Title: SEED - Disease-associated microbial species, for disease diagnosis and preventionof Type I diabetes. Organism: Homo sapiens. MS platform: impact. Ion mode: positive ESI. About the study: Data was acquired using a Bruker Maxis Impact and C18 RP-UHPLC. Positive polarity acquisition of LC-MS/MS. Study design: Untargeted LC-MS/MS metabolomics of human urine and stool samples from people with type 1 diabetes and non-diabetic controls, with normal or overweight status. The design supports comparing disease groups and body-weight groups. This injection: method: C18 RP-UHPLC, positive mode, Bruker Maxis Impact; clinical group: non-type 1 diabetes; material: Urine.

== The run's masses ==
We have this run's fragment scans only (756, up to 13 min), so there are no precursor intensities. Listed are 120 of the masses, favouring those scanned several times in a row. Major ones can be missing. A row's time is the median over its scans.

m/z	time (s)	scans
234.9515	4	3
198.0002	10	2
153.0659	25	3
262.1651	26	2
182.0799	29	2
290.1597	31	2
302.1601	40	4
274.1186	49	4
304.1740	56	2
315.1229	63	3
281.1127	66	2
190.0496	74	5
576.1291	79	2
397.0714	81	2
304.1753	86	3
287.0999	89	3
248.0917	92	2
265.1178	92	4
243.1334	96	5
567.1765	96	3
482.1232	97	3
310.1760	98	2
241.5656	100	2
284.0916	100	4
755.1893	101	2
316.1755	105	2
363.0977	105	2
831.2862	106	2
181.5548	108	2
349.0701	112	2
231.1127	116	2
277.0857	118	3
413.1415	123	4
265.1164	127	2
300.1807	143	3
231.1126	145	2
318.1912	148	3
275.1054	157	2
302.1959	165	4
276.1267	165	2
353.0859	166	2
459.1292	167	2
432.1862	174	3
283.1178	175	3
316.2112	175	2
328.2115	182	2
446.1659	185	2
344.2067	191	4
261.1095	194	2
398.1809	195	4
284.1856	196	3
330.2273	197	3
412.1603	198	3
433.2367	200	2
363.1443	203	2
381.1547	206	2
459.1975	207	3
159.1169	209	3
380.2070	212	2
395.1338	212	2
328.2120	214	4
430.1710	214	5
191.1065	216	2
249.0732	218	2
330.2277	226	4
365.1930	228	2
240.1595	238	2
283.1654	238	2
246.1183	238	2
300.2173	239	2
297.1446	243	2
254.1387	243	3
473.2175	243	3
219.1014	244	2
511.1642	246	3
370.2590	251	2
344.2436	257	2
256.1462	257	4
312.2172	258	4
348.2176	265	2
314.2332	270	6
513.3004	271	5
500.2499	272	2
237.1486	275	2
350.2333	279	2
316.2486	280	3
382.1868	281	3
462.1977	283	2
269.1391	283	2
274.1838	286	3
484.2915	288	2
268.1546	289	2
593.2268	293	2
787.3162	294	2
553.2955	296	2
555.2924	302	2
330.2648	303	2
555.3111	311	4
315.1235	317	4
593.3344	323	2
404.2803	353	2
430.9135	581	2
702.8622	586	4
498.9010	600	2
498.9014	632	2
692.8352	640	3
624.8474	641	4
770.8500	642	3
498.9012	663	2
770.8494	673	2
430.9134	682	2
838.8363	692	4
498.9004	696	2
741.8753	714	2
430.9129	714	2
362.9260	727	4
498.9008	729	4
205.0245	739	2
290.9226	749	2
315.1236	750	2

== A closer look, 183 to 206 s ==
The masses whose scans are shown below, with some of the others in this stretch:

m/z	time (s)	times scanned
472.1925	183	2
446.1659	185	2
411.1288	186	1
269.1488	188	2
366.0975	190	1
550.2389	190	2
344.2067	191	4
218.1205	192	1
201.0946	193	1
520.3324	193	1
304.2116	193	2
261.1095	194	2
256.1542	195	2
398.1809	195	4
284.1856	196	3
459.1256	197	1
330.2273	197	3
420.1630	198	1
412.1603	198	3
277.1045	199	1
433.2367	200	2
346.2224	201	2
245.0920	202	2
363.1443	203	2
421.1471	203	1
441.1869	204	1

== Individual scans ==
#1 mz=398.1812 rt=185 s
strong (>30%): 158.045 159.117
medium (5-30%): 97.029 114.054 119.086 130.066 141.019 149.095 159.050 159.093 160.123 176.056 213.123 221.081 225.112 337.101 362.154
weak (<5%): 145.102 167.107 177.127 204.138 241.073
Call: Ion C19H28NO8+, likely [M+H]+ of C19H27NO8; structure open.
Peak formulas, by exact mass: 225.112: C12H17O4+ loss of C7H11NO4; 221.081: C12H13O4+ loss of C7H15NO4; 204.138: C13H18NO+ loss of C6H10O7; 177.127: C12H17O+; 176.056: C6H10NO5+; 167.107: C10H15O2+; 159.117: C12H15+; 158.045: C6H8NO4+; 145.102: C11H13+; 141.019: C6H5O4+; 130.066: C9H8N+; 119.086: C9H11+; 114.054: C5H8NO2+; 97.029: C5H5O2+

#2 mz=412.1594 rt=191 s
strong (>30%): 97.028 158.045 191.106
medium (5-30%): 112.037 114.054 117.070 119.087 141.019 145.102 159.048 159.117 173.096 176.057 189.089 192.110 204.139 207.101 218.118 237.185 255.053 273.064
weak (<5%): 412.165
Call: Ion C19H26NO9+, likely [M+H]+ of C19H25NO9; structure open.
Peak formulas, by exact mass: 412.165: precursor; 218.118: C13H16NO2+ loss of C6H10O7; 207.101: C12H15O3+; 204.139: C13H18NO+; 191.106: C12H15O2+; 173.096: C12H13O+; 159.117: C12H15+; 158.045: C6H8NO4+; 145.102: C11H13+; 141.019: C6H5O4+; 117.070: C9H9+; 114.054: C5H8NO2+; 97.028: C5H5O2+

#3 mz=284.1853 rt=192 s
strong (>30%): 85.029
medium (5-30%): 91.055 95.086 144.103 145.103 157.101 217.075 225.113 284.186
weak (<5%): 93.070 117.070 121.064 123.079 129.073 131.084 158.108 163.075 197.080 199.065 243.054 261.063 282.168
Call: [M+H]+ of CAR 8:2, C15H25NO4 (rule-based lipid annotation). Double-bond position and branching are not determined.
Peak formulas, by exact mass: 284.186: precursor; 225.113: C12H17O4+ loss of C3H9N; 197.080: C10H13O4+ loss of C5H13N; 157.101: C12H13+; 144.103: C7H14NO2+ loss of C8H12O2; 121.064: C8H9O+ loss of C7H17NO3; 95.086: C7H11+ loss of C8H15NO4; 93.070: C7H9+ loss of C8H17NO4; 85.029: C4H5O2+ loss of C11H21NO2

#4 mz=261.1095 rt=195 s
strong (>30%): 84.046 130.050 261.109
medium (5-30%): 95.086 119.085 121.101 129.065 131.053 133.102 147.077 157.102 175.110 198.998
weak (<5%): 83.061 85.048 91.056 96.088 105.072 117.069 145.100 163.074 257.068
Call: Composition C13H18NaO4+; not identified further. This ion alone may not settle the call. Much of the strong signal is not assigned to this ion.

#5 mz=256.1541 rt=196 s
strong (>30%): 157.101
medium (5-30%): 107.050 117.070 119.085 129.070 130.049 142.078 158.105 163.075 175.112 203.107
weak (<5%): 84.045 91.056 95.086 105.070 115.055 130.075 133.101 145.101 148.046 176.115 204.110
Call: Ion C13H22NO4+, likely [M+NH4]+ of C13H18O4; structure open.
Peak formulas, by exact mass: 203.107: C13H15O2+ loss of 2 H2O + NH3; 175.112: C12H15O+; 163.075: C10H11O2+; 157.101: C12H13+; 145.101: C11H13+; 142.078: C11H10+•; 133.101: C10H13+ loss of C3H9NO4; 129.070: C10H9+; 119.085: C9H11+ loss of C4H11NO4; 117.070: C9H9+; 107.050: C7H7O+ loss of C6H15NO3

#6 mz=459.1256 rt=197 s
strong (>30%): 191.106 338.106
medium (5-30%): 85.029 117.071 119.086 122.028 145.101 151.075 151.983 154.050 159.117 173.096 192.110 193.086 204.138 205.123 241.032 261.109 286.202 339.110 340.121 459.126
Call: Ion C19H27N2O7S2+, likely [M+H]+ of C19H26N2O7S2; structure open.
Peak formulas, by exact mass: 459.126: precursor; 340.121: C16H22NO5S+ loss of C3H5NO2S; 338.106: C16H20NO5S+ loss of C3H7NO2S; 205.123: C13H17O2+; 204.138: C13H18NO+; 193.086: C11H13O3+; 191.106: C12H15O2+; 173.096: C12H13O+; 159.117: C12H15+; 154.050: C7H8NO3+; 151.075: C9H11O2+; 145.101: C11H13+; 122.028: C3H8NO2S+; 119.086: C9H11+; 117.071: C9H9+; 85.029: C4H5O2+
Ranked candidates for C19H26N2O7S2 [M+H]+: CC(Cc1ccc(C(C)C(=O)NC(CSSCC(N)C(=O)O)C(=O)O)cc1)C(=O)O (in silico) 0.17; none of these 0.83

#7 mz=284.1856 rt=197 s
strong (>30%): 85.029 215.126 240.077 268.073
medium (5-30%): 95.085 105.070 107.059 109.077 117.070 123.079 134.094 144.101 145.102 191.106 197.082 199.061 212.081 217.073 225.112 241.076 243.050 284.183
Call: acylcarnitine; CAR 8:2; C15H25NO4; [M+H]+. Double-bond position and branching are not determined.
Peak formulas, by exact mass: 284.183: precursor; 225.112: C12H17O4+ loss of C3H9N; 191.106: C12H15O2+; 145.102: C11H13+; 144.101: C7H14NO2+ loss of C8H12O2; 117.070: C9H9+; 105.070: C8H9+ loss of C7H17NO4; 95.085: C7H11+ loss of C8H15NO4; 85.029: C4H5O2+ loss of C11H21NO2

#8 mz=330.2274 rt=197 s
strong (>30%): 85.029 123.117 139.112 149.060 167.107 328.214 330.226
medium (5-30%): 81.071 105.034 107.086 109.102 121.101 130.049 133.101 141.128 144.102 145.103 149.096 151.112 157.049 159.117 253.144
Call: acylcarnitine; CAR 10:1;O; C17H31NO5; [M+H]+. The places of the oxygens and of any double bond are not determined.
Peak formulas, by exact mass: 330.226: precursor; 253.144: C14H21O4+; 167.107: C10H15O2+ loss of C7H17NO3; 159.117: C12H15+; 157.049: C7H9O4+ loss of C10H23NO; 151.112: C10H15O+ loss of C7H17NO4; 149.096: C10H13O+; 149.060: C9H9O2+; 144.102: C7H14NO2+ loss of C10H18O3; 139.112: C9H15O+ loss of C8H17NO4; 133.101: C10H13+; 130.049: C5H8NO3+; 123.117: C9H15+; 121.101: C9H13+; 107.086: C8H11+; 105.034: C7H5O+; 85.029: C4H5O2+

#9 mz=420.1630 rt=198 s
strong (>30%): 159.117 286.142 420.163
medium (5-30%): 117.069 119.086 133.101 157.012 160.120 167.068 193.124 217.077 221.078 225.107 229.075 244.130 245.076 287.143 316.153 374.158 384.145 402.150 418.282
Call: This mass peaks at the same time as that of scan 1, and the two masses fit one molecule, C19H27NO8, as [M+H]+ there and [M+Na]+ here. That would make the ion C19H27NNaO8+.
Peak formulas, by exact mass: 420.163: precursor; 374.158: C18H25NNaO6+ loss of CH2O2; 286.142: C15H21NNaO3+ loss of C4H6O5; 244.130: C13H19NNaO2+ loss of C6H8O6; 221.078: C10H14NaO4+ loss of C9H13NO4; 167.068: C7H12NaO3+; 159.117: C12H15+; 157.012: C4H6NaO5+; 133.101: C10H13+; 119.086: C9H11+; 117.069: C9H9+

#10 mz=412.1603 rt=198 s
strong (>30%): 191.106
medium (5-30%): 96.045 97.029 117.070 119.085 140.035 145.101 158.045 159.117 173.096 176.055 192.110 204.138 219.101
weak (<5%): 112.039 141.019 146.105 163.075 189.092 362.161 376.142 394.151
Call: Ion C19H26NO9+, likely [M+H]+ of C19H25NO9; structure open.
Peak formulas, by exact mass: 219.101: C13H15O3+ loss of C6H11NO6; 204.138: C13H18NO+; 191.106: C12H15O2+; 176.055: C6H10NO5+; 173.096: C12H13O+; 159.117: C12H15+; 158.045: C6H8NO4+; 145.101: C11H13+; 140.035: C6H6NO3+; 119.085: C9H11+; 117.070: C9H9+; 97.029: C5H5O2+; 96.045: C5H6NO+

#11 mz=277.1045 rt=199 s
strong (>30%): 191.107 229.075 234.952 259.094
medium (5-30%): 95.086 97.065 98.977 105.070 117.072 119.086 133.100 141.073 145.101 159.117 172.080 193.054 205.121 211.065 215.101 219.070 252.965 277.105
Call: Best ion formula, uncertain: C13H18NaO5+.
Peak formulas, by exact mass: 277.105: precursor; 259.094: C13H16NaO4+ loss of H2O; 205.121: C11H18NaO2+ loss of C2O3; 191.107: C12H15O2+ loss of CH3NaO3; 159.117: C12H15+ loss of CH3NaO5; 145.101: C11H13+ loss of C2H5NaO5; 133.100: C10H13+ loss of C3H5NaO5; 119.086: C9H11+ loss of C4H7NaO5; 105.070: C8H9+ loss of C5H9NaO5; 97.065: C6H9O+ loss of C7H9NaO4; 95.086: C7H11+ loss of C6H7NaO5

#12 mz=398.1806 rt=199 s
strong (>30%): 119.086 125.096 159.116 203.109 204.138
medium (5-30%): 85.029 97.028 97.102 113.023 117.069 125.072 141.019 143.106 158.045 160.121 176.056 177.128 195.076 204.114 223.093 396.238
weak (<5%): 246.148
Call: Ion C19H28NO8+, likely [M+H]+ of C19H27NO8; structure open. A better scan would help confirm this.
Peak formulas, by exact mass: 246.148: C15H20NO2+ loss of C4H8O6; 204.138: C13H18NO+ loss of C6H10O7; 177.128: C12H17O+; 176.056: C6H10NO5+; 159.116: C12H15+; 158.045: C6H8NO4+; 143.106: C8H15O2+; 141.019: C6H5O4+; 125.096: C8H13O+; 119.086: C9H11+; 117.069: C9H9+; 113.023: C5H5O3+; 97.102: C7H13+; 97.028: C5H5O2+; 85.029: C4H5O2+

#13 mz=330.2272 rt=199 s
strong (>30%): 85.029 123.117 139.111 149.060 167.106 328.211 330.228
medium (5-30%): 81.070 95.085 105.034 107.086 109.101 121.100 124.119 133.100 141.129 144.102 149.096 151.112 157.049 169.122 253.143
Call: acylcarnitine; CAR 10:1;O; C17H31NO5; [M+H]+.
Peak formulas, by exact mass: 330.228: precursor; 253.143: C14H21O4+; 169.122: C10H17O2+ loss of C7H15NO3; 167.106: C10H15O2+ loss of C7H17NO3; 157.049: C7H9O4+ loss of C10H23NO; 151.112: C10H15O+ loss of C7H17NO4; 149.096: C10H13O+; 149.060: C9H9O2+; 144.102: C7H14NO2+ loss of C10H18O3; 139.111: C9H15O+ loss of C8H17NO4; 133.100: C10H13+; 123.117: C9H15+; 109.101: C8H13+; 107.086: C8H11+; 105.034: C7H5O+; 95.085: C7H11+; 85.029: C4H5O2+; 81.070: C6H9+

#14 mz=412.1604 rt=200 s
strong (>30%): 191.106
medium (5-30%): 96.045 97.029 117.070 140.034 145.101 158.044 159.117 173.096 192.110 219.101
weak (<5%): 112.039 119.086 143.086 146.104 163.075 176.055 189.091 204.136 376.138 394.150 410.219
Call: Ion C19H26NO9+, likely [M+H]+ of C19H25NO9; structure open.
Peak formulas, by exact mass: 219.101: C13H15O3+ loss of C6H11NO6; 191.106: C12H15O2+; 173.096: C12H13O+; 163.075: C10H11O2+; 159.117: C12H15+; 158.044: C6H8NO4+; 145.101: C11H13+; 140.034: C6H6NO3+; 117.070: C9H9+; 97.029: C5H5O2+; 96.045: C5H6NO+

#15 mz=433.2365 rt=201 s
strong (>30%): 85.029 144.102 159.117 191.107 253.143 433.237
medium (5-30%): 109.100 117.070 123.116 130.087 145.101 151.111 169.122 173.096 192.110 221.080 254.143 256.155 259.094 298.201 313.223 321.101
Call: Best ion formula, uncertain: C20H37N2O6S+.
Peak formulas, by exact mass: 433.237: precursor; 298.201: C16H28NO4+ loss of C4H9NO2S; 256.155: C13H22NO4+ loss of C7H15NO2S; 254.143: C10H24NO4S+ loss of C10H13NO2; 253.143: C14H21O4+ loss of C6H16N2O2S; 221.080: C12H13O4+; 191.107: C12H15O2+; 173.096: C12H13O+; 169.122: C10H17O2+; 159.117: C12H15+; 145.101: C11H13+; 144.102: C7H14NO2+; 130.087: C6H12NO2+; 117.070: C9H9+; 85.029: C4H5O2+

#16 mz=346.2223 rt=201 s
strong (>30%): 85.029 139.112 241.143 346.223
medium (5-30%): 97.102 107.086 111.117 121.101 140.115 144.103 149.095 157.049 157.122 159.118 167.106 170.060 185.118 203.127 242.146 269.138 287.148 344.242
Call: Fragments are those of a acylcarnitine. Mass fits CAR 10:1;O2, C17H31NO6, as [M+H]+.
Peak formulas, by exact mass: 346.223: precursor; 287.148: C14H23O6+ loss of C3H9N; 269.138: C14H21O5+; 241.143: C13H21O4+ loss of C4H11NO2; 203.127: C10H19O4+ loss of C7H13NO2; 185.118: C10H17O3+ loss of C7H15NO3; 170.060: C11H8NO+; 167.106: C10H15O2+ loss of C7H17NO4; 157.122: C9H17O2+ loss of C8H15NO4; 157.049: C7H9O4+ loss of C10H23NO2; 139.112: C9H15O+; 121.101: C9H13+; 111.117: C8H15+; 107.086: C8H11+; 97.102: C7H13+; 85.029: C4H5O2+

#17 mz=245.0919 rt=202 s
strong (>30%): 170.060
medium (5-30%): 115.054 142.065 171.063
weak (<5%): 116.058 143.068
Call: Ion C13H13N2O3+, likely [M+H]+ of C13H12N2O3; structure open.
Peak formulas, by exact mass: 170.060: C11H8NO+ loss of C2H5NO2; 142.065: C10H8N+ loss of C3H5NO3; 115.054: C9H7+ loss of C4H6N2O3

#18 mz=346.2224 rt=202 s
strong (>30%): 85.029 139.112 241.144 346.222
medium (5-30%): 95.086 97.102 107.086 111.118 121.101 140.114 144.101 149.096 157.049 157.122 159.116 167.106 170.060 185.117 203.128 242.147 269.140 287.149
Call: Lipid: CAR 10:1;O2 (C17H31NO6, [M+H]+).
Peak formulas, by exact mass: 346.222: precursor; 287.149: C14H23O6+ loss of C3H9N; 269.140: C14H21O5+; 241.144: C13H21O4+ loss of C4H11NO2; 203.128: C10H19O4+ loss of C7H13NO2; 185.117: C10H17O3+ loss of C7H15NO3; 170.060: C11H8NO+; 167.106: C10H15O2+ loss of C7H17NO4; 159.116: C12H15+; 157.122: C9H17O2+ loss of C8H15NO4; 157.049: C7H9O4+ loss of C10H23NO2; 149.096: C10H13O+; 139.112: C9H15O+; 121.101: C9H13+; 111.118: C8H15+; 107.086: C8H11+; 97.102: C7H13+; 95.086: C7H11+; 85.029: C4H5O2+

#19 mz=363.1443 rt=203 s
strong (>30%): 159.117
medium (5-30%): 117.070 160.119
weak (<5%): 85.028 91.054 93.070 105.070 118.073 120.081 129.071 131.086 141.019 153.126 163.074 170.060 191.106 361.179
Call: Composition C19H23O7+; not identified further.
Peak formulas, by exact mass: 159.117: C12H15+; 117.070: C9H9+

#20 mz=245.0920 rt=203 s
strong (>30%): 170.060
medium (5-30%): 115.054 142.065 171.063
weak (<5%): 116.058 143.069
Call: Ion C13H13N2O3+, likely [M+H]+ of C13H12N2O3; structure open. Likely class: Carboxylic acids and derivatives.
Peak formulas, by exact mass: 170.060: C11H8NO+ loss of C2H5NO2; 142.065: C10H8N+ loss of C3H5NO3; 115.054: C9H7+ loss of C4H6N2O3

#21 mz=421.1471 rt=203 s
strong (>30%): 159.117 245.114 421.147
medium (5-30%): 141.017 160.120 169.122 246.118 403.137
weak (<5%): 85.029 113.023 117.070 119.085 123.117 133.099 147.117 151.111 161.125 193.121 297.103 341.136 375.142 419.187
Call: Ion C19H26NaO9+, likely [M+Na]+ of C19H26O9; structure open.
Peak formulas, by exact mass: 421.147: precursor; 403.137: C19H24NaO8+ loss of H2O; 245.114: C13H18NaO3+ loss of C6H8O6; 169.122: C10H17O2+; 159.117: C12H15+; 141.017: C4H6NaO4+; 119.085: C9H11+
Ranked candidates for C19H26O9 [M+Na]+: COc1ccc(CCC(=O)C(C)(C)OC2OC(C(=O)O)C(O)C(O)C2O)cc1 0.05; COc1ccc(CCC(=O)C(C)COC2OC(C(=O)O)C(O)C(O)C2O)cc1 0.04; O=C(O)CCCCCCc1ccc(OC2OC(C(=O)O)C(O)C(O)C2O)cc1 (in silico) 0.04; none of these 0.87

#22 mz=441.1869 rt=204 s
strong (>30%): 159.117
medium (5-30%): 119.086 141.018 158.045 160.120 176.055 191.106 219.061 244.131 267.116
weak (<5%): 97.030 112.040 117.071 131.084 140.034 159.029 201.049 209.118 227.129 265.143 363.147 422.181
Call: Best ion formula, uncertain: C20H29N2O9+. This ion alone may not settle the call.
Peak formulas, by exact mass: 219.061: C7H11N2O6+; 191.106: C12H15O2+; 176.055: C6H10NO5+; 159.117: C12H15+; 159.029: C6H7O5+; 158.045: C6H8NO4+; 141.018: C6H5O4+; 140.034: C6H6NO3+; 119.086: C9H11+

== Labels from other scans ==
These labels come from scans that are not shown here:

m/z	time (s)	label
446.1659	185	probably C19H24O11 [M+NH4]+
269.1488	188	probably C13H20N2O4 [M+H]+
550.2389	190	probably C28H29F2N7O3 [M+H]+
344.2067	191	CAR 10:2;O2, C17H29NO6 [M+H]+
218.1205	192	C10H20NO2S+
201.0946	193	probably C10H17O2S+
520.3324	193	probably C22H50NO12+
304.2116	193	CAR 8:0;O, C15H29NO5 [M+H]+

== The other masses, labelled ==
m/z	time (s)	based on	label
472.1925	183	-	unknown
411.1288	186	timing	probably [M+H-H2O]+ of the molecule that gives 446.1659 (C19H24O11)
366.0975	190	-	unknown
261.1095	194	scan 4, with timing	probably [M+Na]+ of the molecule that gives 256.1542 (C13H18O4)
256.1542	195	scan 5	probably C13H18O4 [M+NH4]+
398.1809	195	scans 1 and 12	probably C19H27NO8 [M+H]+
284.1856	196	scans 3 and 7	CAR 8:2, C15H25NO4 [M+H]+
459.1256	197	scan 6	probably C19H26N2O7S2 [M+H]+
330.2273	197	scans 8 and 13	CAR 10:1;O, C17H31NO5 [M+H]+
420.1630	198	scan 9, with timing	probably [M+Na]+ of the molecule that gives 398.1809 (C19H27NO8)
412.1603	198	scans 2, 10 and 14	probably C19H25NO9 [M+H]+
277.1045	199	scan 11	tentatively C13H18NaO5+
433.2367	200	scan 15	tentatively C20H37N2O6S+
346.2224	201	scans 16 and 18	CAR 10:1;O2, C17H31NO6 [M+H]+
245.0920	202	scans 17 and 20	probably C13H12N2O3 [M+H]+
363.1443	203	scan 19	C19H23O7+
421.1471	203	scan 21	probably C19H26O9 [M+Na]+
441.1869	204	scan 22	tentatively C20H29N2O9+

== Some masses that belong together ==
- At 185 s, 2 masses probably come from one molecule, C19H24O11: 446.1659 [M+NH4]+ and 411.1288 [M+H-H2O]+.
- At 195 s, 2 masses probably come from one molecule, C13H18O4: 256.1542 [M+NH4]+ and 261.1095 [M+Na]+.
- At 195 s, 2 masses probably come from one molecule, C19H27NO8: 398.1809 [M+H]+ and 420.1630 [M+Na]+.